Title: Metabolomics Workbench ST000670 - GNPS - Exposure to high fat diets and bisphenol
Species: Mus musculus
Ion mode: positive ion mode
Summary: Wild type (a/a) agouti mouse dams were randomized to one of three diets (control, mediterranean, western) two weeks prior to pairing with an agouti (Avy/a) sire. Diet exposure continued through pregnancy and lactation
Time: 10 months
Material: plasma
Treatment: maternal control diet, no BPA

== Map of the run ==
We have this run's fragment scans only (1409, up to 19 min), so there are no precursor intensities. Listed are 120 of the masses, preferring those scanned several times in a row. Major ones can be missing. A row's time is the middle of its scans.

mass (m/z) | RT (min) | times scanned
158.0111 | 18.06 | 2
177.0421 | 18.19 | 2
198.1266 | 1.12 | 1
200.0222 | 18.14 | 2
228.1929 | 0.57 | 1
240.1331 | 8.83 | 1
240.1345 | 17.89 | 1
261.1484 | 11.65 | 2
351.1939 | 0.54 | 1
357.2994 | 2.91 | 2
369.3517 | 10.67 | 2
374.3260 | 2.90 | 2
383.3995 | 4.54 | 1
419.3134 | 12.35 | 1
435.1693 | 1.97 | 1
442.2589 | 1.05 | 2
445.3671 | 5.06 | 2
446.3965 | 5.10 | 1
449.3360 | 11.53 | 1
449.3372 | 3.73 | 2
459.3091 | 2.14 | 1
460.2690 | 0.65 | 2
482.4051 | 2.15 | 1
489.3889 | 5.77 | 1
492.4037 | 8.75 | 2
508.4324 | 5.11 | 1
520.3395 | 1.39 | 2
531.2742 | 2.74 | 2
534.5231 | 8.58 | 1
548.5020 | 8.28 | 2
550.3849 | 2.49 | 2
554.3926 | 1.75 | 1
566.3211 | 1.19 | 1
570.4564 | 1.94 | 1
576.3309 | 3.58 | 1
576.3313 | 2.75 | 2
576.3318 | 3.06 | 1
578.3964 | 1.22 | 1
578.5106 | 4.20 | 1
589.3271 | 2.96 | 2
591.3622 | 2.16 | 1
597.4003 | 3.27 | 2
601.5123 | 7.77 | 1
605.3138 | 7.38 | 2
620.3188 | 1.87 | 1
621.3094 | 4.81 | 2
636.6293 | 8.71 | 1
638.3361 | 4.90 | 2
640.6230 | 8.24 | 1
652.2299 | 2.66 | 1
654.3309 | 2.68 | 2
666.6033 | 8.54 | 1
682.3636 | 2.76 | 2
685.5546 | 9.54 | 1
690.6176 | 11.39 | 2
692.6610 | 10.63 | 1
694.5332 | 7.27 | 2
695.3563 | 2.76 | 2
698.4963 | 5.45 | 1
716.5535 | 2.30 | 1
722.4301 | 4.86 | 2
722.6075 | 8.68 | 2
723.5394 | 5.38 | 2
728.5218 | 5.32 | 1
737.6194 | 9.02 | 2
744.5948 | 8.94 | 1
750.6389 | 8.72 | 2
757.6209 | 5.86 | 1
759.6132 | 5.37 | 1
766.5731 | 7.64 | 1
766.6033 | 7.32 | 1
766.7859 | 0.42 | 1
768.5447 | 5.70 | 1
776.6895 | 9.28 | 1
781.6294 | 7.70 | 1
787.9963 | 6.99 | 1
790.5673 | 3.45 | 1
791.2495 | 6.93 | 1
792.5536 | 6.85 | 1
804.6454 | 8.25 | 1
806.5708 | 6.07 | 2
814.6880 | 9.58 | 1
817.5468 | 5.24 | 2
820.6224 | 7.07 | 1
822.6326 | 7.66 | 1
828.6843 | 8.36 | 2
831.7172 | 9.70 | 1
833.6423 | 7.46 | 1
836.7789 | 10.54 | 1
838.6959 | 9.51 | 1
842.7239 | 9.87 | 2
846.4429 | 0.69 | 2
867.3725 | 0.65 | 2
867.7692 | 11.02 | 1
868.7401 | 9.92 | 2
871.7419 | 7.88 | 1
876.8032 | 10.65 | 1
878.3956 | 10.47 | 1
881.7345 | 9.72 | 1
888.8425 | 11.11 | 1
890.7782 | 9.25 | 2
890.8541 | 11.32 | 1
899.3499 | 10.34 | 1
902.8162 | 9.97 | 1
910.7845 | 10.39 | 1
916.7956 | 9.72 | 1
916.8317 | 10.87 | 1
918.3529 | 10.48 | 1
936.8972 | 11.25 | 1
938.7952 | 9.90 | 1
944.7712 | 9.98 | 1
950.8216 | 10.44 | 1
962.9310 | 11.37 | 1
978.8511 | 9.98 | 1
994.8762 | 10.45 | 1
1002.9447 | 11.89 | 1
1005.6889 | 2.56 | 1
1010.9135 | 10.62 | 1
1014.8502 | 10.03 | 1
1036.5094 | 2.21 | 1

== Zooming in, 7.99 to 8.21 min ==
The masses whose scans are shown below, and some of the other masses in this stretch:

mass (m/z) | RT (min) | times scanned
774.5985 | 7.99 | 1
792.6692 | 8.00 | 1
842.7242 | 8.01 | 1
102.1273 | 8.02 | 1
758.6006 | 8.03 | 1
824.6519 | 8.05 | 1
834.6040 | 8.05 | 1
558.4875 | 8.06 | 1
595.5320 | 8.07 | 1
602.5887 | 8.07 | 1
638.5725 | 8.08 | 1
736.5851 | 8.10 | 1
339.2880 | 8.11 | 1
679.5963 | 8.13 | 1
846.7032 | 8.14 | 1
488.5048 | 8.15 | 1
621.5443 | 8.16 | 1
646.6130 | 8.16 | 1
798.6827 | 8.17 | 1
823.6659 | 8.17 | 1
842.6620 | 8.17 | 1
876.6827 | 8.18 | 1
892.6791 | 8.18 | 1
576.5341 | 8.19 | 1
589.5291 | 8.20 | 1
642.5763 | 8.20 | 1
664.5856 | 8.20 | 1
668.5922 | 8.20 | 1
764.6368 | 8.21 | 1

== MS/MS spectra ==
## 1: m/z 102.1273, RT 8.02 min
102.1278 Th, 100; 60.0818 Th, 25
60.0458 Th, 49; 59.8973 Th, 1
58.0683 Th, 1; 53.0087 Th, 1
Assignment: Ion formula probably C6H16N+.

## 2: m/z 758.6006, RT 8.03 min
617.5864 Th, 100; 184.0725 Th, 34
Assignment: Ion formula probably C43H85NO7P+. Likely class: Glycerophospholipids.
Fragment ions: m/z 184.0725 C5H15NO4P+; m/z 617.5864 C41H77O3+

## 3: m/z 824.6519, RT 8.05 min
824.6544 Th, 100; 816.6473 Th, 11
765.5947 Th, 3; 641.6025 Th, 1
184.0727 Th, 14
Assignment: C48H91NO7P+; most likely C48H90NO7P as [M+H]+. No structure assigned.

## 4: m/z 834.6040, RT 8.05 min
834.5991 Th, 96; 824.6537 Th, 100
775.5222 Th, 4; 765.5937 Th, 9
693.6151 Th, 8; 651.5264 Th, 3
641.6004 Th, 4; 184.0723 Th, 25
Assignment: The ion is C48H85NO8P+.

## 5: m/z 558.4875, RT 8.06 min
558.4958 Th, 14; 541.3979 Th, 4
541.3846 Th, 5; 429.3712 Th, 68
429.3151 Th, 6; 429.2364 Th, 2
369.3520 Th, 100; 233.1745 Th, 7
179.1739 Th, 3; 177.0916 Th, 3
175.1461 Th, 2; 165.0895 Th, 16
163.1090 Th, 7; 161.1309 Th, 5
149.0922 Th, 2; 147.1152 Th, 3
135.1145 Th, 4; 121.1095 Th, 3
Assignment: Ion formula probably C36H64NO3+. Likely class: Steroids and steroid derivatives.
Fragment ions: m/z 165.0895 C10H13O2+; m/z 369.3520 C27H45+; m/z 429.3712 C29H49O2+

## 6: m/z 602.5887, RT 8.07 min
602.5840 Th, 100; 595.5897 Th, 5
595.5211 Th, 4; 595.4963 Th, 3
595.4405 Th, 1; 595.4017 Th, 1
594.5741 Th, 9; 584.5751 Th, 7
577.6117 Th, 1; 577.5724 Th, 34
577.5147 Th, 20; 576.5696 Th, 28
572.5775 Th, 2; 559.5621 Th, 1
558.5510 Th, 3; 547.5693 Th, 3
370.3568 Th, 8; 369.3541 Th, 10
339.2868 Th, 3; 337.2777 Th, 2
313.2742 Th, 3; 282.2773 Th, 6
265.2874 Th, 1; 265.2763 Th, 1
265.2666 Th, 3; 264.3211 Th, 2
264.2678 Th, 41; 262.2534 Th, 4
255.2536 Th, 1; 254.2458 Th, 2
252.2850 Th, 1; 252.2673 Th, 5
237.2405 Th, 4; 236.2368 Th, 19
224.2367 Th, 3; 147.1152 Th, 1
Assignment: Ion formula probably C40H76NO2+. Likely class: Sphingolipids.
Fragment ions: m/z 224.2367 C15H30N+; m/z 236.2368 C16H30N+; m/z 252.2673 C17H34N+; m/z 254.2458 C16H32NO+; m/z 262.2534 C18H32N+; m/z 264.2678 C18H34N+; m/z 282.2773 C18H36NO+; m/z 370.3568 C27H46+•; m/z 572.5775 C39H74NO+ loss of CH2O; m/z 576.5696 C38H74NO2+ loss of C2H2; m/z 584.5751 C40H74NO+ loss of H2O; m/z 602.5840 precursor

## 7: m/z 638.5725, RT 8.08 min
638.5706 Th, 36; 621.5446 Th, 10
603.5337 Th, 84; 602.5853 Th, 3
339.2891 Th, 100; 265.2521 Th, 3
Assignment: diacylglycerol; DG 18:1_18:1; C39H72O5; [M+NH4]+.
Fragment ions: m/z 339.2891 C21H39O3+; m/z 603.5337 C39H71O4+ loss of H2O + NH3; m/z 621.5446 C39H73O5+ loss of NH3; m/z 638.5706 precursor

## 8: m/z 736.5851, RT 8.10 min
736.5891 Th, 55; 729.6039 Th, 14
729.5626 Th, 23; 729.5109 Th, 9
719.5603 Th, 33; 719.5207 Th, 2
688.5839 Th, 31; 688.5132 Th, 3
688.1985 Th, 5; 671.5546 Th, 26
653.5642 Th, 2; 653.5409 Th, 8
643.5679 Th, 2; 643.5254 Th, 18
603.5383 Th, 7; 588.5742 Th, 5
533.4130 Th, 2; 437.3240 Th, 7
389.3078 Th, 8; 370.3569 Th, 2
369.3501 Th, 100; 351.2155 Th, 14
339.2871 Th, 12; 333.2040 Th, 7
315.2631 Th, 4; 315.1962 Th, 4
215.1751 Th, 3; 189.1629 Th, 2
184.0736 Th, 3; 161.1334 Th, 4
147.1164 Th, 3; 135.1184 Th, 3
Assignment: Ion formula probably C47H78NO5+.
Fragment ions: m/z 333.2040 C20H29O4+; m/z 339.2871 C21H39O3+; m/z 351.2155 C20H31O5+; m/z 369.3501 C27H45+; m/z 437.3240 C26H45O5+; m/z 588.5742 C39H74NO2+; m/z 643.5254 C41H71O5+ loss of C6H7N; m/z 671.5546 C43H75O5+ loss of C4H3N; m/z 719.5603 C47H75O5+ loss of NH3; m/z 736.5891 precursor

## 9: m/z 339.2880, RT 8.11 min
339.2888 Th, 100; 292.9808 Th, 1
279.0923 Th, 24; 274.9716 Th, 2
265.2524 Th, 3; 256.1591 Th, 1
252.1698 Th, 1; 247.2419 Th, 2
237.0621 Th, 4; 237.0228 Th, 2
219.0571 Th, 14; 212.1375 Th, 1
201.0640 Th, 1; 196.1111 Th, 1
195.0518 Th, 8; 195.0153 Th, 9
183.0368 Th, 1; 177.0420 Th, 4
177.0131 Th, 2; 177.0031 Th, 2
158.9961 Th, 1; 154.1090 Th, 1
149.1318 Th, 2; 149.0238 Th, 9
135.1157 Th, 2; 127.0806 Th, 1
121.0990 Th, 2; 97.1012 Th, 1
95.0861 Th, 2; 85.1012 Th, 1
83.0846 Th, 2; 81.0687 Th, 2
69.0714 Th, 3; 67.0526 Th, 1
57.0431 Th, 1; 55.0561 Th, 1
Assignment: The ion is C21H39O3+. Possibly formed in the source.

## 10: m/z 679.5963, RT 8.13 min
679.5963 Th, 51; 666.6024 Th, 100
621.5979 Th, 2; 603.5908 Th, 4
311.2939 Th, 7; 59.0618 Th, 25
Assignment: Likely inorganic or metal-containing ion.

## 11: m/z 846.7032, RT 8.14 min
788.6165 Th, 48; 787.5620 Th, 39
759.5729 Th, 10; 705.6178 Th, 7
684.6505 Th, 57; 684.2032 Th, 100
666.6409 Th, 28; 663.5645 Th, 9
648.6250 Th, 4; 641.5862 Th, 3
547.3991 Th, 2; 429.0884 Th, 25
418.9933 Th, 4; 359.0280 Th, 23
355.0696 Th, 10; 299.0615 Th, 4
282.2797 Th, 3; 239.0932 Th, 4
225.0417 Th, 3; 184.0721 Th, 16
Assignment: Ion formula probably C48H96NO10+.

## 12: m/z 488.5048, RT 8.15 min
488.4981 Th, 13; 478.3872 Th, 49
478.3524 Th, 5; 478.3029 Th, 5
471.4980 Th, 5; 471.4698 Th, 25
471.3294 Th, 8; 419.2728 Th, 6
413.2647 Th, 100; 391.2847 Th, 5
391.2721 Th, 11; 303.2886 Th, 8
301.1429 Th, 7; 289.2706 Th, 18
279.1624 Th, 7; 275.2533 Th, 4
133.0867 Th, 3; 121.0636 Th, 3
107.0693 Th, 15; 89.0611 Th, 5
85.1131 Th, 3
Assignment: The ion is C30H66NO3+. This scan alone may not settle the call. Much of the strong signal is not assigned to this ion.

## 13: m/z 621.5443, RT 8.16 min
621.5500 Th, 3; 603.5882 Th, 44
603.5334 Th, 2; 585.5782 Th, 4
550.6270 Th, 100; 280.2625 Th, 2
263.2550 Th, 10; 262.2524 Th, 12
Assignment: Appears at about the same time as scan 7, and the two masses fit one molecule, C39H72O5, as [M+NH4]+ there and [M+H]+ here. Going by this scan only: Likely inorganic or metal-containing ion.

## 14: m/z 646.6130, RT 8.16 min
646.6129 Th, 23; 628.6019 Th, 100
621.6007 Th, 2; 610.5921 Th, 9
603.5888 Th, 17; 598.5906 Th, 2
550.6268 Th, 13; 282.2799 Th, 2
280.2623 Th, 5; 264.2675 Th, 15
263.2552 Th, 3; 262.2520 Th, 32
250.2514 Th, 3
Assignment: The ion is C42H80NO3+. Likely class: Sphingolipids.
Fragment ions: m/z 262.2520 C18H32N+; m/z 264.2675 C18H34N+; m/z 280.2623 C18H34NO+; m/z 610.5921 C42H76NO+ loss of 2 H2O; m/z 628.6019 C42H78NO2+ loss of H2O; m/z 646.6129 precursor

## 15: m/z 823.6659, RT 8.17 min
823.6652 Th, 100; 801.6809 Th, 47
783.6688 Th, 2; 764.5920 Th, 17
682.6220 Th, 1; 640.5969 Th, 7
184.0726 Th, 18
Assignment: Ion formula probably C46H93N2NaO6P+.

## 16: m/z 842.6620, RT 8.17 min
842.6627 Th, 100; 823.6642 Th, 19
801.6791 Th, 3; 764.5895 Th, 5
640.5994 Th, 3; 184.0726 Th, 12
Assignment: PC 40:2, C48H92NO8P, [M+H]+; phosphatidylcholine by its class-specific fragments.
Fragment ions: m/z 184.0726 C5H15NO4P+; m/z 640.5994 C43H78NO2+; m/z 764.5895 C45H83NO6P+; m/z 842.6627 precursor

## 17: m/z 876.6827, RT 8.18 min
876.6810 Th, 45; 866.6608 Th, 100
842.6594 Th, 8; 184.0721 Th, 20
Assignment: Ion formula probably C52H95NO7P+. Much of the strong signal is not assigned to this ion.

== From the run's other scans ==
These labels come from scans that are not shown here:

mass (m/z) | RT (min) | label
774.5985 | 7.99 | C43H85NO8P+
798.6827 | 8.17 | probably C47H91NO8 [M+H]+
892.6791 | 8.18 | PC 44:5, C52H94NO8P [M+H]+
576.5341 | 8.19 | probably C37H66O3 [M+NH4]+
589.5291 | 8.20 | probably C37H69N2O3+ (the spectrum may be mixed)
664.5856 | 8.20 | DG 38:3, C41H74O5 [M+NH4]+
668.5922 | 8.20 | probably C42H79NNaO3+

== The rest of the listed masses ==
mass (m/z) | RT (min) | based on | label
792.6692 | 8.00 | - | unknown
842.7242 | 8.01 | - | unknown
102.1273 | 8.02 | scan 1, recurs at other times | tentatively C6H16N+ (perhaps background, or a peak's tail)
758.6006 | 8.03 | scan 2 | tentatively C43H85NO7P+
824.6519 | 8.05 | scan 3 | probably C48H90NO7P [M+H]+
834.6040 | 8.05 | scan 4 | probably C48H85NO8P+
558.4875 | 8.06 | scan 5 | tentatively C36H64NO3+
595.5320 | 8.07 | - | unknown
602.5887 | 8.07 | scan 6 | tentatively C40H76NO2+
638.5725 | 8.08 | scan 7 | DG 18:1_18:1, C39H72O5 [M+NH4]+
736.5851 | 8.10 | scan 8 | tentatively C47H78NO5+
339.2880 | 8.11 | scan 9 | probably C21H39O3+
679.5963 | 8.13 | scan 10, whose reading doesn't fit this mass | unknown
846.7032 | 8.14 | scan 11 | tentatively C48H96NO10+
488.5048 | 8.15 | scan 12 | probably C30H66NO3+ (the spectrum may be mixed)
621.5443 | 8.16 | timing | probably [M+H]+ of the molecule that gives 638.5725 (DG 18:1_18:1)
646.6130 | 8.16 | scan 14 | C42H80NO3+
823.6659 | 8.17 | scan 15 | tentatively C46H93N2NaO6P+
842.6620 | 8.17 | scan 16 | PC 40:2, C48H92NO8P [M+H]+
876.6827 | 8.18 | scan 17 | tentatively C52H95NO7P+ (the spectrum may be mixed)
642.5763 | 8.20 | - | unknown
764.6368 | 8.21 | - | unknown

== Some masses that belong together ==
- At 8.08 min, 2 masses probably come from one molecule, DG 18:1_18:1 (C39H72O5): 638.5725 [M+NH4]+ and 621.5443 [M+H]+.